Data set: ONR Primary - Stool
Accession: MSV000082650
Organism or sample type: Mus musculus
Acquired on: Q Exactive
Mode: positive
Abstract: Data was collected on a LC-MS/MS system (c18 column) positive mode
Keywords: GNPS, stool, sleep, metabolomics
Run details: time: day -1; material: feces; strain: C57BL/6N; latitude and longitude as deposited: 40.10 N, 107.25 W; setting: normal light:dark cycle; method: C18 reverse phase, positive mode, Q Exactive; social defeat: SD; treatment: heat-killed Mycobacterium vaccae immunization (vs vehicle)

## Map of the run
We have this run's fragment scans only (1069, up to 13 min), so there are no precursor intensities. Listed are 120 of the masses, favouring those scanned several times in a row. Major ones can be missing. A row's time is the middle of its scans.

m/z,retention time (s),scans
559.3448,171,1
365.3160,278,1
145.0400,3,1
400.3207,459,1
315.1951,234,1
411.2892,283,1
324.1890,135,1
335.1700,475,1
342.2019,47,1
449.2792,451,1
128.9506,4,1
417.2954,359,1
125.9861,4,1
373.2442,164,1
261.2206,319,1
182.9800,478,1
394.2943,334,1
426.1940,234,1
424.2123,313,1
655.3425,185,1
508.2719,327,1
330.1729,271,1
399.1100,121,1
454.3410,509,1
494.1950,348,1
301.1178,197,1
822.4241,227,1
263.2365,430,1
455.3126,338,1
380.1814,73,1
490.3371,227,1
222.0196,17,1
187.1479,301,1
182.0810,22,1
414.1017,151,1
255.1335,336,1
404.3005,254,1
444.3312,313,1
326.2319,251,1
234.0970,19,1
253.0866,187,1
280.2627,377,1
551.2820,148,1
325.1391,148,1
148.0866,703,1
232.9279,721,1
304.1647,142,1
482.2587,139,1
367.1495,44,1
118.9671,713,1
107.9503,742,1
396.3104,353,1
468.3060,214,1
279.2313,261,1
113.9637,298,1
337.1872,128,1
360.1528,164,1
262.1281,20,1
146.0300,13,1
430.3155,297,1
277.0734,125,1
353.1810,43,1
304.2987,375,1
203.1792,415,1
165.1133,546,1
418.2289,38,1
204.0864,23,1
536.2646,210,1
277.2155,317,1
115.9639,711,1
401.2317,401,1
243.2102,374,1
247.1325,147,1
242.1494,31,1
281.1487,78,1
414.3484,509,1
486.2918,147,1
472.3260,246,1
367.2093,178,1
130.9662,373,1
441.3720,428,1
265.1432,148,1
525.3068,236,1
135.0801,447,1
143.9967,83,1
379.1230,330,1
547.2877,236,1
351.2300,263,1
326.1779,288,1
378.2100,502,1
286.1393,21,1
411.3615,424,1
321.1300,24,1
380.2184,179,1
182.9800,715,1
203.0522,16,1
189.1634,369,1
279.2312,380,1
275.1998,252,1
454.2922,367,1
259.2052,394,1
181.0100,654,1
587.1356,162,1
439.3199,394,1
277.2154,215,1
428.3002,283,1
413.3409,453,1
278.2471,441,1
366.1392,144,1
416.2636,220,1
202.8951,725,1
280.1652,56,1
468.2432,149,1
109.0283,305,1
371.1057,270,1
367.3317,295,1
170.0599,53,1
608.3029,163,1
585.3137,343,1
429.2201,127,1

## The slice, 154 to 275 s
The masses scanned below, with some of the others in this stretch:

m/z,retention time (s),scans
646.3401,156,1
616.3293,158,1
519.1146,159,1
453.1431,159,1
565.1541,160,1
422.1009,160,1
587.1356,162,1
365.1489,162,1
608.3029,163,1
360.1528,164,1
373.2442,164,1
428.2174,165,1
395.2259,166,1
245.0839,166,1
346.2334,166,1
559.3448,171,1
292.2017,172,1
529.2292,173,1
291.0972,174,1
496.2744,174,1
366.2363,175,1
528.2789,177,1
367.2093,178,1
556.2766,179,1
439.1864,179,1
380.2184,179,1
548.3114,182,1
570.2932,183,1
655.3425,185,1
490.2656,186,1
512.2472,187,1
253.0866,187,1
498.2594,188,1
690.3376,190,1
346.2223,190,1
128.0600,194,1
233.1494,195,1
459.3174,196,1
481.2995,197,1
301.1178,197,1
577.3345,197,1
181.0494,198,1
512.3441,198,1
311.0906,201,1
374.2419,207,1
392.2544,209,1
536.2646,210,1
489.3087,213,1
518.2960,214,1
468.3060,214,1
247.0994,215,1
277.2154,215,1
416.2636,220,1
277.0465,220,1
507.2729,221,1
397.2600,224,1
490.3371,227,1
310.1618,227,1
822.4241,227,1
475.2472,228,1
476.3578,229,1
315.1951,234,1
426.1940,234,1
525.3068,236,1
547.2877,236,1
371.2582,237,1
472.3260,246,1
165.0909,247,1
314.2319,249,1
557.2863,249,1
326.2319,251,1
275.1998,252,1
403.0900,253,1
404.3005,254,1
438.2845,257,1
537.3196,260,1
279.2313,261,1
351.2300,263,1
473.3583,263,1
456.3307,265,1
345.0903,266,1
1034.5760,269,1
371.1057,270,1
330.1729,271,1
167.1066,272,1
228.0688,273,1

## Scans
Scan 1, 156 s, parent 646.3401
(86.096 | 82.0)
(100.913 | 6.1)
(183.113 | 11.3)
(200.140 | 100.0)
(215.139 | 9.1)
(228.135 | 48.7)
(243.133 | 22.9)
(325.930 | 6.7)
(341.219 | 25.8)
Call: Best ion formula, uncertain: C27H48N7O11+. Confidence 0.82.
Annotated peaks:
m/z 86.096 C5H12N+
m/z 183.113 C9H15N2O2+
m/z 200.140 C9H18N3O2+
m/z 215.139 C10H19N2O3+
m/z 228.135 C10H18N3O3+
m/z 341.219 C16H29N4O4+

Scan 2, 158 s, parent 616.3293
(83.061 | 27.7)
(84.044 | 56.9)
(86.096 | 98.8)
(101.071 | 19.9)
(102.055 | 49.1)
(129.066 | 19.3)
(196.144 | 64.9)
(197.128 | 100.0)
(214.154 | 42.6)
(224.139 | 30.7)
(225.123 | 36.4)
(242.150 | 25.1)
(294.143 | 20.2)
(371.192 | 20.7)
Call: C26H46N7O10+; most likely C26H45N7O10 as [M+H]+. No structure assigned. Confidence 0.96.
Annotated peaks:
m/z 83.061 C4H7N2+
m/z 84.044 C4H6NO+
m/z 86.096 C5H12N+
m/z 101.071 C4H9N2O+
m/z 102.055 C4H8NO2+
m/z 129.066 C5H9N2O2+
m/z 196.144 C10H18N3O+
m/z 197.128 C10H17N2O2+
m/z 214.154 C10H20N3O2+
m/z 224.139 C11H18N3O2+
m/z 225.123 C11H17N2O3+
m/z 242.150 C11H20N3O3+
m/z 294.143 C12H18N6O3+•

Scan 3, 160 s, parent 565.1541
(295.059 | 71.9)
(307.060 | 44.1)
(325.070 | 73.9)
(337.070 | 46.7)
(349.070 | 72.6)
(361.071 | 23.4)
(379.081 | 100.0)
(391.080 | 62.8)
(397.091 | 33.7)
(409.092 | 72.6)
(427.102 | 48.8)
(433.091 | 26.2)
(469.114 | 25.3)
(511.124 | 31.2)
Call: Neutral formula C26H28O14 ([M+H]+); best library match Isoschaftoside, SMILES O=c1cc(-c2ccc(O)cc2)oc2c(C3OC(CO)C(O)C(O)C3O)c(O)c(C3OCC(O)C(O)C3O)c(O)c12. Could also be Schaftoside (O=c1cc(-c2ccc(O)cc2)oc2c(C3OCC(O)C(O)C3O)c(O)c(C3OC(CO)C(O)C(O)C3O)c(O)c12).
Annotated peaks:
m/z 295.059 C17H11O5+
m/z 307.060 C18H11O5+
m/z 325.070 C18H13O6+
m/z 337.070 C19H13O6+
m/z 397.091 C21H17O8+
m/z 427.102 C22H19O9+
m/z 433.091 C24H17O8+
m/z 469.114 C24H21O10+
m/z 511.124 C26H23O11+ loss of 3 H2O

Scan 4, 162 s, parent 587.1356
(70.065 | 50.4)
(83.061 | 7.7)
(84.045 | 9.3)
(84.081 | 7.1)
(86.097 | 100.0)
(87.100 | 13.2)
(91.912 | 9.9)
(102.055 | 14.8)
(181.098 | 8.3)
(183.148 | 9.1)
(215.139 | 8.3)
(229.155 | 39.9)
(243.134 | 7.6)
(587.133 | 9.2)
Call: Elutes with scan 3, and together they fit one molecule, C26H28O14, as [M+H]+ there and [M+Na]+ here. Without that clue: By mass alone: 102.055 C4H8NO2+, 86.097 C5H12N+, 84.081 C5H10N+, 84.045 C4H6NO+, 83.061 C4H7N2+, 70.065 C4H8N+. Possible markers: 86.097 (leucine or isoleucine immonium), 70.065 (proline immonium). No formula scored well. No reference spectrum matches.

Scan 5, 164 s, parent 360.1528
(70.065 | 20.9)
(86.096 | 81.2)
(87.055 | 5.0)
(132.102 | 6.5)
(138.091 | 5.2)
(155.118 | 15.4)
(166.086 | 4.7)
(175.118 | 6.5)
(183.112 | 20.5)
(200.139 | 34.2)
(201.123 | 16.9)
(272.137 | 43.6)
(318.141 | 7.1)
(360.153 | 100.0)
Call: Best ion formula, uncertain: C16H23N3NaO5+. Another ion of the same compound would help confirm this. Confidence 0.83.
Annotated peaks:
m/z 70.065 C4H8N+
m/z 86.096 C5H12N+
m/z 87.055 C3H7N2O+
m/z 132.102 C6H14NO2+
m/z 138.091 C8H12NO+
m/z 155.118 C8H15N2O+
m/z 166.086 C9H12NO2+
m/z 183.112 C9H15N2O2+
m/z 200.139 C9H18N3O2+
m/z 201.123 C9H17N2O3+
m/z 272.137 C13H19N3NaO2+ loss of C3H4O3
m/z 318.141 C14H21N3NaO4+ loss of C2H2O
m/z 360.153 C16H23N3NaO5+ (precursor)

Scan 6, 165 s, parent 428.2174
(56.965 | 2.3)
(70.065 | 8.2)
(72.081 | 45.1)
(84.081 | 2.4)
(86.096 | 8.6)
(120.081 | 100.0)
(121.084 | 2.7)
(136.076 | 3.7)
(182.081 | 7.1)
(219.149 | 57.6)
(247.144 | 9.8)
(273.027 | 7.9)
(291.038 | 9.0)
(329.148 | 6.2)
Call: Tentatively Val-Phe-Tyr, CC(C)C(N)C(=O)NC(Cc1ccccc1)C(=O)NC(Cc1ccc(O)cc1)C(=O)O or a related isomer (C23H29N3O5, [M+H]+). Confidence 0.63.
Annotated peaks:
m/z 70.065 C4H8N+
m/z 72.081 C4H10N+
m/z 86.096 C5H12N+
m/z 120.081 C8H10N+
m/z 182.081 C9H12NO3+
m/z 219.149 C13H19N2O+
m/z 247.144 C14H19N2O2+
m/z 329.148 C18H21N2O4+ loss of C5H9NO

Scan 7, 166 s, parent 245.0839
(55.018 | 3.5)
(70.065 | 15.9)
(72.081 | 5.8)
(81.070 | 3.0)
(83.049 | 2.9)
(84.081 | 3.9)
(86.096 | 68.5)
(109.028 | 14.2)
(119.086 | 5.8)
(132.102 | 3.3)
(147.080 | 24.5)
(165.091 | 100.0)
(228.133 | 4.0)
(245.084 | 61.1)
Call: By mass alone: 119.086 C9H11+, 109.028 C6H5O2+. No formula scored well. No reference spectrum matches.

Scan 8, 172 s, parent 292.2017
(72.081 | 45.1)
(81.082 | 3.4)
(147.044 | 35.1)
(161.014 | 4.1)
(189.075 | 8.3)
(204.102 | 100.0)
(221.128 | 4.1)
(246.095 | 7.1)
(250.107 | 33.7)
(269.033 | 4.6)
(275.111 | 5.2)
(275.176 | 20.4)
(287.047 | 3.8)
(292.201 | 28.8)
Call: C16H26N3O2+; most likely C16H25N3O2 as [M+H]+. No structure assigned. Confidence 0.86.
Annotated peaks:
m/z 72.081 C4H10N+
m/z 147.044 C9H7O2+
m/z 204.102 C12H14NO2+ loss of C4H12N2
m/z 221.128 C12H17N2O2+ loss of C4H9N
m/z 275.176 C16H23N2O2+ loss of NH3
m/z 292.201 C16H26N3O2+ (precursor)
Structure candidates for C16H25N3O2 [M+H]+, most likely first:
p-Coumaroyl spermidine, NCCCNCCCCNC(=O)C=Cc1ccc(O)cc1 (0.17)
NCCCCNCCCNC(=O)C=Cc1ccc(O)cc1 (in silico) (0.07)
NCCCCNCCCNC(=O)C=Cc1cccc(O)c1 (in silico) (0.03)
something else (0.73)

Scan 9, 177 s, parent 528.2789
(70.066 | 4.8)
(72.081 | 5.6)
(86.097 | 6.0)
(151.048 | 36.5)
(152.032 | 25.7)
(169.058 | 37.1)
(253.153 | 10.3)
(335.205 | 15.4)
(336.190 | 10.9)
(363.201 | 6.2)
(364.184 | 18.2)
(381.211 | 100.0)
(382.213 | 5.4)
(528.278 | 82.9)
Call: C25H39N5NaO6+; most likely C25H39N5O6 as [M+Na]+. No structure assigned. Confidence 0.82.
Annotated peaks:
m/z 70.066 C4H8N+
m/z 72.081 C4H10N+
m/z 86.097 C5H12N+
m/z 151.048 C5H8N2NaO2+
m/z 152.032 C5H7NNaO3+
m/z 169.058 C5H10N2NaO3+
m/z 253.153 C11H22N2NaO3+
m/z 335.205 C15H28N4NaO3+
m/z 336.190 C15H27N3NaO4+
m/z 364.184 C16H27N3NaO5+
m/z 381.211 C16H30N4NaO5+
m/z 528.278 C25H39N5NaO6+ (precursor)

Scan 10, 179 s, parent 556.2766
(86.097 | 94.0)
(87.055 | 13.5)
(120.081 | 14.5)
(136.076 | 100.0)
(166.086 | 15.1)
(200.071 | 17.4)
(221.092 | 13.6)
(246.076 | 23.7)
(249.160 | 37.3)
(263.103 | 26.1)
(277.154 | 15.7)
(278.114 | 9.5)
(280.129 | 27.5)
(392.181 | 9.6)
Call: C28H38N5O7+; most likely C28H37N5O7 as [M+H]+. No structure assigned. Confidence 0.97.
Annotated peaks:
m/z 86.097 C5H12N+
m/z 87.055 C3H7N2O+
m/z 120.081 C8H10N+
m/z 136.076 C8H10NO+
m/z 166.086 C9H12NO2+
m/z 200.071 C12H10NO2+
m/z 221.092 C11H13N2O3+
m/z 246.076 C13H12NO4+
m/z 249.160 C14H21N2O2+
m/z 263.103 C13H15N2O4+
m/z 277.154 C15H21N2O3+
m/z 278.114 C13H16N3O4+
m/z 280.129 C13H18N3O4+
m/z 392.181 C19H26N3O6+
Structure candidates for C28H37N5O7 [M+H]+, most likely first:
CCC(C)C(N)C(=O)NC(Cc1ccc(O)cc1)C(=O)NC(CC(N)=O)C(=O)NC(Cc1ccccc1)C(=O)O (in silico) (0.12)
something else (0.88)

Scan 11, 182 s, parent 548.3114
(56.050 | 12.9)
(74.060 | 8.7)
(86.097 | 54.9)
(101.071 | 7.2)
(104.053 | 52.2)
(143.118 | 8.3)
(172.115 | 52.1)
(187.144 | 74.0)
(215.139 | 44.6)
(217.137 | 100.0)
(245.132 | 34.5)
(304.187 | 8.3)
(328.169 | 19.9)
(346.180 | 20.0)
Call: By mass alone: 143.118 C7H15N2O+, 101.071 C4H9N2O+, 86.097 C5H12N+, 74.060 C3H8NO+, 56.050 C3H6N+. Possible markers: 86.097 (leucine or isoleucine immonium). No formula scored well. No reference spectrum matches.

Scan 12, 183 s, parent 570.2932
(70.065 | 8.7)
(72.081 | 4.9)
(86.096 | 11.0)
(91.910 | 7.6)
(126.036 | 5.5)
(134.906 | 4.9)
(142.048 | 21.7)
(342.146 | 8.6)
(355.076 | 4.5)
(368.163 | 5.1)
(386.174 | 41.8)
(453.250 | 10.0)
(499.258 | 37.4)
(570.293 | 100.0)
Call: By mass alone: 86.096 C5H12N+, 72.081 C4H10N+, 70.065 C4H8N+. Possible markers: 86.096 (leucine or isoleucine immonium), 70.065 (proline immonium). No formula scored well. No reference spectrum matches.

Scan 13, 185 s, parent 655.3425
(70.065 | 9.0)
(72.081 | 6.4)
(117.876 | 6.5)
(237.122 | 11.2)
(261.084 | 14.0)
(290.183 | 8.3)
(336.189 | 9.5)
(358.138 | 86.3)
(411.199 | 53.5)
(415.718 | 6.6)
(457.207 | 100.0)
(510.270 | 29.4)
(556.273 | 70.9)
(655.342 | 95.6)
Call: C31H48N6NaO8+; most likely C31H48N6O8 as [M+Na]+. No structure assigned. Confidence 0.96. Likely class: Polypeptides.
Annotated peaks:
m/z 70.065 C4H8N+
m/z 72.081 C4H10N+
m/z 237.122 C10H15N5O2+•
m/z 261.084 C11H14N2NaO4+
m/z 336.189 C15H27N3NaO4+
m/z 556.273 C26H39N5NaO7+ loss of C5H9NO
m/z 655.342 C31H48N6NaO8+ (precursor)

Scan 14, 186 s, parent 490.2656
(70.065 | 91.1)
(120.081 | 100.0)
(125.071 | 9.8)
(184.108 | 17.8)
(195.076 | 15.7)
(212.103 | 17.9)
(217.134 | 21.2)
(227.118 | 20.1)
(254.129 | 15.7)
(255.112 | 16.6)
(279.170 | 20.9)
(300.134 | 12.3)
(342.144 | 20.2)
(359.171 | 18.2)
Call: C24H36N5O6+; most likely C24H35N5O6 as [M+H]+. No structure assigned. Confidence 0.99.
Annotated peaks:
m/z 70.065 C4H8N+
m/z 120.081 C8H10N+
m/z 125.071 C6H9N2O+
m/z 184.108 C8H14N3O2+
m/z 195.076 C9H11N2O3+
m/z 212.103 C9H14N3O3+
m/z 217.134 C13H17N2O+
m/z 227.118 C14H15N2O+
m/z 254.129 C15H16N3O+
m/z 255.112 C15H15N2O2+
m/z 279.170 C15H23N2O3+
m/z 300.134 C16H18N3O3+
m/z 342.144 C18H20N3O4+
m/z 359.171 C18H23N4O4+
Structure candidates for C24H35N5O6 [M+H]+, most likely first:
CC(C)CC(NC(=O)C(Cc1ccccc1)NC(=O)C1CCCN1C(=O)C(N)CC(N)=O)C(=O)O (in silico) (0.08)
CCC(C)C(NC(=O)C(Cc1ccccc1)NC(=O)C1CCCN1C(=O)C(N)CC(N)=O)C(=O)O (in silico) (0.06)
something else (0.86)

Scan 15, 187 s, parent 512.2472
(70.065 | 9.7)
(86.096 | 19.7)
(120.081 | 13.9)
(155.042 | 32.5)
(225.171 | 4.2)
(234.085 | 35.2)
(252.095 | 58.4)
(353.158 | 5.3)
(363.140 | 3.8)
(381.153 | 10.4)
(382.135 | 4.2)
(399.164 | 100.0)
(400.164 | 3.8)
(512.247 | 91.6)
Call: Elutes with scan 14, and the two masses fit one molecule, C24H35N5O6, as [M+H]+ there and [M+Na]+ here. The ion is then C24H35N5NaO6+.
Annotated peaks:
m/z 70.065 C4H8N+
m/z 86.096 C5H12N+
m/z 120.081 C8H10N+
m/z 155.042 C4H8N2NaO3+
m/z 225.171 C11H21N4O+
m/z 234.085 C9H13N3NaO3+
m/z 252.095 C9H15N3NaO4+
m/z 353.158 C17H22N4NaO3+
m/z 381.153 C18H22N4NaO4+
m/z 399.164 C18H24N4NaO5+
m/z 512.247 C24H35N5NaO6+ (precursor)
Structure candidates for C24H35N5O6 [M+Na]+, most likely first:
CCC(C)C(NC(=O)C(Cc1ccccc1)NC(=O)C1CCCN1C(=O)C(N)CC(N)=O)C(=O)O (in silico) (0.12)
something else (0.88)

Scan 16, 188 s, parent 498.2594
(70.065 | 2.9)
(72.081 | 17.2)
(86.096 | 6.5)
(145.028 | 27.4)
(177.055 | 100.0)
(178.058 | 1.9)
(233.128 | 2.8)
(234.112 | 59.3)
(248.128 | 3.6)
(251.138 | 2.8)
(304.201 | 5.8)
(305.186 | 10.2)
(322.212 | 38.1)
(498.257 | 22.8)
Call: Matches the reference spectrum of Di-feruloyl-spermidine. Formula C27H35N3O6, ion [M+H]+, structure COc1cc(C=CC(=O)NCCCCNCCCNC(=O)C=Cc2ccc(O)c(OC)c2)ccc1O. A positional isomer or stereoisomer could give the same spectrum.
Annotated peaks:
m/z 145.028 C9H5O2+
m/z 177.055 C10H9O3+ feruloyl acylium
m/z 234.112 C13H16NO3+ from *CCCNC(=O)C=Cc1ccc(O)c(OC)c1
m/z 305.186 C17H25N2O3+
m/z 322.212 C17H28N3O3+
m/z 498.257 C27H36N3O6+ (precursor)

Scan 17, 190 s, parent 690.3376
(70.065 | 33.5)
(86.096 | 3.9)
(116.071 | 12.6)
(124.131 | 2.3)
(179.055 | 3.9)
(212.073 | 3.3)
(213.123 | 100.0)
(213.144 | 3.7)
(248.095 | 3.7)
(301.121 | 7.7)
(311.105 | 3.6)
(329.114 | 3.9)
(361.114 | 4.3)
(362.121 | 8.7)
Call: The ion is C30H52N5O11S+. Confidence 0.91.
Annotated peaks:
m/z 70.065 C4H8N+
m/z 116.071 C5H10NO2+
m/z 213.123 C10H17N2O3+

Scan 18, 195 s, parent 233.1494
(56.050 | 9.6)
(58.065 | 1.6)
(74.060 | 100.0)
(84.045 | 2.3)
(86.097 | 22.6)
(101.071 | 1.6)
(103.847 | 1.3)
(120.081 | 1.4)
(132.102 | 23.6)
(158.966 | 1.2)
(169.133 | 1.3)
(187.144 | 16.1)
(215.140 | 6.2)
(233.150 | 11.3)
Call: The ion is C10H21N2O4+. Confidence 1.00.
Annotated peaks:
m/z 56.050 C3H6N+
m/z 74.060 C3H8NO+
m/z 86.097 C5H12N+
m/z 132.102 C6H14NO2+
m/z 187.144 C9H19N2O2+ loss of CH2O2
m/z 215.140 C10H19N2O3+ loss of H2O
m/z 233.150 C10H21N2O4+ (precursor)

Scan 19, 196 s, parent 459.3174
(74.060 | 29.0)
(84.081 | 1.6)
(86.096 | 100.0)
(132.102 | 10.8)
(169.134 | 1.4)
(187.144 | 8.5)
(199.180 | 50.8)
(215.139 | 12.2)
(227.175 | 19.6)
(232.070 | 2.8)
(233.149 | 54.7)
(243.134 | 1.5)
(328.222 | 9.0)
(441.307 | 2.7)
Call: C22H43N4O6+; most likely C22H42N4O6 as [M+H]+. No structure assigned. Confidence 1.00.
Annotated peaks:
m/z 74.060 C3H8NO+
m/z 86.096 C5H12N+
m/z 132.102 C6H14NO2+
m/z 187.144 C9H19N2O2+
m/z 199.180 C11H23N2O+
m/z 215.139 C10H19N2O3+
m/z 227.175 C12H23N2O2+
m/z 233.149 C10H21N2O4+
m/z 328.222 C16H30N3O4+

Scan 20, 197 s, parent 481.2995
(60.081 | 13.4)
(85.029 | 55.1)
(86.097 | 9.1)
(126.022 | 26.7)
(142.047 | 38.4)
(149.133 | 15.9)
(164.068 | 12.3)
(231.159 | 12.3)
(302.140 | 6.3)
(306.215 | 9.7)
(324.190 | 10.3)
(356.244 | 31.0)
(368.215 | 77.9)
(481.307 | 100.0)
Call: Comes out with scan 19, and the two masses fit one molecule, C22H42N4O6, as [M+H]+ there and [M+Na]+ here. Going by this scan only: By mass alone: 149.133 C11H17+, 86.097 C5H12N+, 85.029 C4H5O2+, 60.081 C3H10N+. Possible markers: 85.029 (the acylcarnitine marker). No formula scored well. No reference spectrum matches.

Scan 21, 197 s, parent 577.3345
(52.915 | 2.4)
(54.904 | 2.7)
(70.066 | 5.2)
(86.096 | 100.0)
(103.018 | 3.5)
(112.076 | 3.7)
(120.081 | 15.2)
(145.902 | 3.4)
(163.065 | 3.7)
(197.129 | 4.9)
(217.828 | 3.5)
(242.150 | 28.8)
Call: By mass alone: 120.081 C8H10N+, 86.096 C5H12N+, 70.066 C4H8N+. Possible markers: 120.081 (phenylalanine immonium), 86.096 (leucine or isoleucine immonium). No formula scored well. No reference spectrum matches.

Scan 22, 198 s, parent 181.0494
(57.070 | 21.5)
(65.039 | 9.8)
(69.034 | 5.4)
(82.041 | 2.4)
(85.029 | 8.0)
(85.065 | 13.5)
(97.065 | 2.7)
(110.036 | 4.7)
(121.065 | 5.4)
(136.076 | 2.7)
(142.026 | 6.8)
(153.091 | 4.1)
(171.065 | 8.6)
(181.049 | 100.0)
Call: The ion is C9H9O4+. Confidence 1.00.
Annotated peaks:
m/z 65.039 C5H5+
m/z 69.034 C4H5O+
m/z 85.029 C4H5O2+ loss of C5H4O2
m/z 97.065 C6H9O+ loss of C3O3
m/z 110.036 C6H6O2+•
m/z 142.026 C6H6O4+•
m/z 181.049 C9H9O4+ (precursor)

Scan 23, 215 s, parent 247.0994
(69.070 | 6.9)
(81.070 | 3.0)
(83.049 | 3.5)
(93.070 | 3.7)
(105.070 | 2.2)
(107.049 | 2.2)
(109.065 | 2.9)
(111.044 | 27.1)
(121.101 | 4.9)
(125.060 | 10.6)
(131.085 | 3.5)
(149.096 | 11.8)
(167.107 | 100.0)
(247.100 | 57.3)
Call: Best ion formula, uncertain: C11H19O4S+. Confidence 0.62.
Annotated peaks:
m/z 69.070 C5H9+
m/z 111.044 C6H7O2+
m/z 121.101 C9H13+
m/z 125.060 C7H9O2+
m/z 149.096 C10H13O+
m/z 167.107 C10H15O2+ loss of CH4O2S
m/z 247.100 C11H19O4S+ (precursor)

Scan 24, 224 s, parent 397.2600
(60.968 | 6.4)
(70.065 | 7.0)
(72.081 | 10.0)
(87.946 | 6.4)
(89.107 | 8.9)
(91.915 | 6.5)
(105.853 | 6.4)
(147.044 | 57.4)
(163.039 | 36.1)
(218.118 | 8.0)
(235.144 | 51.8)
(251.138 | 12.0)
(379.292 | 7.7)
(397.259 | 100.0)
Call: By mass alone: 89.107 C4H13N2+, 72.081 C4H10N+, 70.065 C4H8N+. No formula scored well. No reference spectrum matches.

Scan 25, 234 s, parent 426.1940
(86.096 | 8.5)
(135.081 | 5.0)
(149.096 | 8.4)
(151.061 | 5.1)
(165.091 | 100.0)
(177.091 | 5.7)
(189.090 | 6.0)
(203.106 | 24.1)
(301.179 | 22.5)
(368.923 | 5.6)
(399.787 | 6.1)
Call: By mass alone: 151.061 C6H7N4O+, 86.096 C5H12N+. Formula candidates: C24H29ClN3O2+ 0.39. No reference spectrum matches.

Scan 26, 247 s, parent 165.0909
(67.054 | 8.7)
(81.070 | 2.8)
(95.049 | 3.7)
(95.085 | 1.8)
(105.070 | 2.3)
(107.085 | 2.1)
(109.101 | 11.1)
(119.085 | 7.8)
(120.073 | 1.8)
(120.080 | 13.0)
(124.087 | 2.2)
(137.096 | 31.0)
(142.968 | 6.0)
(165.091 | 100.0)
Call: Losses from the precursor: CO to 137.096, CH2O2 to 119.085. By mass alone: 137.096 C9H13O+, 124.087 C6H10N3+, 120.080 C8H10N+, 119.085 C9H11+, 109.101 C8H13+, 107.085 C8H11+, 105.070 C8H9+, 95.085 C7H11+, 95.049 C6H7O+, 81.070 C6H9+, 67.054 C5H7+. Possible markers: 120.080 (phenylalanine immonium). No formula scored well. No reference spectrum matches.

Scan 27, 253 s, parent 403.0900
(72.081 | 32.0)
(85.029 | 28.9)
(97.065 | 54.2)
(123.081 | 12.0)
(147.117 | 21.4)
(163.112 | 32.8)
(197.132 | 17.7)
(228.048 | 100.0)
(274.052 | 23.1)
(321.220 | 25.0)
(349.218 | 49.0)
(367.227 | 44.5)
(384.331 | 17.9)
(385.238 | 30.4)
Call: By mass alone: 163.112 C11H15O+, 147.117 C11H15+, 123.081 C8H11O+, 97.065 C6H9O+, 85.029 C4H5O2+, 72.081 C4H10N+. No formula scored well. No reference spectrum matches.

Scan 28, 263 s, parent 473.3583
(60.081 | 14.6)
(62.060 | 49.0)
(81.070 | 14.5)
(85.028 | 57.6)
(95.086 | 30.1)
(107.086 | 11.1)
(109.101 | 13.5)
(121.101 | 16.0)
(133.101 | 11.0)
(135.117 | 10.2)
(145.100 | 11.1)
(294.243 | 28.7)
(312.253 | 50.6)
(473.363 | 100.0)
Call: By mass alone: 145.100 C11H13+, 135.117 C10H15+, 133.101 C10H13+, 121.101 C9H13+, 109.101 C8H13+, 107.086 C8H11+, 95.086 C7H11+, 85.028 C4H5O2+, 81.070 C6H9+, 62.060 C2H8NO+, 60.081 C3H10N+. Possible markers: 85.028 (the acylcarnitine marker). Formula candidates: C25H49N2O6+ 0.44. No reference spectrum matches.

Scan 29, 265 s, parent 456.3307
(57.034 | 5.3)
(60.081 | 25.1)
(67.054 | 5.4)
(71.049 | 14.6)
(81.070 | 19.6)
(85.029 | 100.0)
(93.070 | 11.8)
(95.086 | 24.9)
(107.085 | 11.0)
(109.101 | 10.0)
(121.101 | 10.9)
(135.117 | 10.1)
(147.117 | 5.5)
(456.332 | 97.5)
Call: acylcarnitine; CAR 18:2;O2; C25H45NO6; [M+H]+.
Annotated peaks:
m/z 57.034 C3H5O+
m/z 60.081 C3H10N+
m/z 67.054 C5H7+
m/z 71.049 C4H7O+
m/z 81.070 C6H9+
m/z 85.029 C4H5O2+
m/z 93.070 C7H9+
m/z 95.086 C7H11+
m/z 107.085 C8H11+
m/z 109.101 C8H13+
m/z 121.101 C9H13+
m/z 135.117 C10H15+
m/z 147.117 C11H15+
m/z 456.332 C25H46NO6+ (precursor)

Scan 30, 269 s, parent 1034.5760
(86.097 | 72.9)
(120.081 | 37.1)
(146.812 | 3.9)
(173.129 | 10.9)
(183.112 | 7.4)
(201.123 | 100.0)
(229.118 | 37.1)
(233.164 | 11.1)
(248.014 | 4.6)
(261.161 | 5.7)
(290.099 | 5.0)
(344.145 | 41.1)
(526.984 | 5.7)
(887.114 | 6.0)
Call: Best ion formula, uncertain: C49H80N9O15+. Confidence 0.59.
Annotated peaks:
m/z 86.097 C5H12N+
m/z 120.081 C8H10N+
m/z 173.129 C8H17N2O2+
m/z 201.123 C9H17N2O3+
m/z 229.118 C10H17N2O4+
m/z 233.164 C14H21N2O+
m/z 248.014 C6H6N3O8+
m/z 261.161 C15H21N2O2+

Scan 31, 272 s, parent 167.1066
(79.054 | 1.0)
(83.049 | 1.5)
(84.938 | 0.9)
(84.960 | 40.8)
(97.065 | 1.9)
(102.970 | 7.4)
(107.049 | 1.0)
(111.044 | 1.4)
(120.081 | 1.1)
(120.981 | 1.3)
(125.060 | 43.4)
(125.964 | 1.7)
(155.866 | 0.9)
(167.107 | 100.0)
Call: C10H15O2+; most likely C10H14O2 as [M+H]+. No structure assigned.

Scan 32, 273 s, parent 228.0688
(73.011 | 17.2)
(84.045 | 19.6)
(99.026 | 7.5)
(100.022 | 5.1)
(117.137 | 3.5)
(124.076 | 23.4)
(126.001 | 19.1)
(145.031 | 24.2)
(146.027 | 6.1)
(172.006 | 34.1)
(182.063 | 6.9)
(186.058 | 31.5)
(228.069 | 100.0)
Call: Best ion formula, uncertain: C10H14NO3S+. The call may need more than this one scan. Confidence 0.81.
Annotated peaks:
m/z 73.011 C3H5S+
m/z 84.045 C4H6NO+
m/z 99.026 C5H7S+
m/z 100.022 C4H6NS+
m/z 124.076 C7H10NO+
m/z 126.001 C5H4NOS+
m/z 145.031 C6H9O2S+ loss of C4H5NO
m/z 146.027 C5H8NO2S+ loss of C5H6O
m/z 172.006 C6H6NO3S+ loss of C4H8
m/z 182.063 C9H12NOS+ loss of CH2O2
m/z 186.058 C8H12NO2S+ loss of C2H2O
m/z 228.069 C10H14NO3S+ (precursor)
Structure candidates for C10H13NO3S [M+H]+, most likely first:
C=CCSCC(NC(=O)C#CC)C(=O)O (in silico) (0.10)
something else (0.90)

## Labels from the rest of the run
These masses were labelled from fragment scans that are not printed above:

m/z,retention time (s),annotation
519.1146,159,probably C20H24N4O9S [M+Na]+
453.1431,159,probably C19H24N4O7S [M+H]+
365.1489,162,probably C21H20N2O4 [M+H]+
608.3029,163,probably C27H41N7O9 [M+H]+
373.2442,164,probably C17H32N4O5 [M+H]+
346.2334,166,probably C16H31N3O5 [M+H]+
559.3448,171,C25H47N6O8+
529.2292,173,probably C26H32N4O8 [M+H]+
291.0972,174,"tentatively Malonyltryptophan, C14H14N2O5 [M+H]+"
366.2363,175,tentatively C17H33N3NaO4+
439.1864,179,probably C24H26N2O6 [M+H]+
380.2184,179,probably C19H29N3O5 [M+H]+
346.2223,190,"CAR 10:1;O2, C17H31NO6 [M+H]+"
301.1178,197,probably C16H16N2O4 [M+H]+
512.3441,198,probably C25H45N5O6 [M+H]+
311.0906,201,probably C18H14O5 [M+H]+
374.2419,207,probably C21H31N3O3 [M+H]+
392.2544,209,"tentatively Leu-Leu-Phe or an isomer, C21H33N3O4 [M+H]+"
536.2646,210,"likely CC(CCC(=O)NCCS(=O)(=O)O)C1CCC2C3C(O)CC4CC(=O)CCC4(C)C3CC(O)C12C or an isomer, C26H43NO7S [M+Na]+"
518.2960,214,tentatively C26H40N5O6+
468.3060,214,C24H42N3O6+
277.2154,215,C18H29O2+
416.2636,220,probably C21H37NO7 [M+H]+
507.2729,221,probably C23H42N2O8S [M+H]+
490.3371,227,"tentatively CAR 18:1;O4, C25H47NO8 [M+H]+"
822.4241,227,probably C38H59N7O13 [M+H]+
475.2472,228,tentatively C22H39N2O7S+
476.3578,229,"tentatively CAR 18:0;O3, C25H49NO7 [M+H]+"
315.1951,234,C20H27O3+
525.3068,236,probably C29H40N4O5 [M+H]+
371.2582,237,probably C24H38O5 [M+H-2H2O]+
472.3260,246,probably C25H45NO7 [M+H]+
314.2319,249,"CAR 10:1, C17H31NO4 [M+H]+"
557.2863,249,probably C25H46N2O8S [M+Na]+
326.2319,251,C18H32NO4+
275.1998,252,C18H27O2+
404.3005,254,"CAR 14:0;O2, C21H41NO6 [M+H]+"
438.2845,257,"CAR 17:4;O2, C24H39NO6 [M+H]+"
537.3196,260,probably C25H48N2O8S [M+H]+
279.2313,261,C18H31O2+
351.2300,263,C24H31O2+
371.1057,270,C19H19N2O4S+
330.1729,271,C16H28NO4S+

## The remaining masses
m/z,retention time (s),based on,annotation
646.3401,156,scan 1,tentatively C27H48N7O11+
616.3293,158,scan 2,probably C26H45N7O10 [M+H]+
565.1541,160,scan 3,"putatively Isoschaftoside or an isomer, C26H28O14 [M+H]+"
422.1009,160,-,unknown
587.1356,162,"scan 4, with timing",probably [M+Na]+ of the molecule that gives 565.1541 (putatively Isoschaftoside or an isomer)
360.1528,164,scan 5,tentatively C16H23N3NaO5+
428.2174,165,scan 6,"tentatively Val-Phe-Tyr or an isomer, C23H29N3O5 [M+H]+"
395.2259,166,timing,probably [M+Na]+ of the molecule that gives 373.2442 (C17H32N4O5)
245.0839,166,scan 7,unknown
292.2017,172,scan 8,probably C16H25N3O2 [M+H]+
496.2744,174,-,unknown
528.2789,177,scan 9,probably C25H39N5O6 [M+Na]+
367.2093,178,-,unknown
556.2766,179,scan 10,probably C28H37N5O7 [M+H]+
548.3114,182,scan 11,unknown
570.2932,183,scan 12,unknown
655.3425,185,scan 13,probably C31H48N6O8 [M+Na]+
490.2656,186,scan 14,probably C24H35N5O6 [M+H]+
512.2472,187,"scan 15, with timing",probably [M+Na]+ of the molecule that gives 490.2656 (C24H35N5O6)
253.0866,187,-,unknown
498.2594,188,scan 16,"putatively Di-feruloyl-spermidine, C27H35N3O6 [M+H]+"
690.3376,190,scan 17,C30H52N5O11S+
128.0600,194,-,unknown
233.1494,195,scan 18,C10H21N2O4+
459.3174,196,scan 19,probably C22H42N4O6 [M+H]+
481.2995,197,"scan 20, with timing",probably [M+Na]+ of the molecule that gives 459.3174 (C22H42N4O6)
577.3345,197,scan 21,unknown
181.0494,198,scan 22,C9H9O4+
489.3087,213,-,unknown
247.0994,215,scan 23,tentatively C11H19O4S+
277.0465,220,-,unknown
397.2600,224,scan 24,unknown
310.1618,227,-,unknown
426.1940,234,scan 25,unknown
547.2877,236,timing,probably [M+Na]+ of the molecule that gives 525.3068 (C29H40N4O5)
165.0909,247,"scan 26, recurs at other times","unknown (perhaps background, or a peak's tail)"
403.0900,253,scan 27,unknown
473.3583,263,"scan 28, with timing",probably [M+NH4]+ of the molecule that gives 456.3307 (CAR 18:2;O2)
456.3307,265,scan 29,"CAR 18:2;O2, C25H45NO6 [M+H]+"
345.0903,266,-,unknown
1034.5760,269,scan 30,tentatively C49H80N9O15+
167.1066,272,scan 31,probably C10H14O2 [M+H]+
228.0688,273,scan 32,tentatively C10H14NO3S+

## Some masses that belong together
- At 160 s, 2 masses probably come from one molecule, putatively Isoschaftoside or an isomer (C26H28O14): 565.1541 [M+H]+ and 587.1356 [M+Na]+.
- At 164 s, 2 masses probably come from one molecule, C17H32N4O5: 373.2442 [M+H]+ and 395.2259 [M+Na]+.
- At 186 s, 2 masses probably come from one molecule, C24H35N5O6: 490.2656 [M+H]+ and 512.2472 [M+Na]+.
- At 196 s, 2 masses probably come from one molecule, C22H42N4O6: 459.3174 [M+H]+ and 481.2995 [M+Na]+.
- At 236 s, 2 masses probably come from one molecule, C29H40N4O5: 525.3068 [M+H]+ and 547.2877 [M+Na]+.
- At 265 s, 2 masses probably come from one molecule, CAR 18:2;O2 (C25H45NO6): 456.3307 [M+H]+ and 473.3583 [M+NH4]+.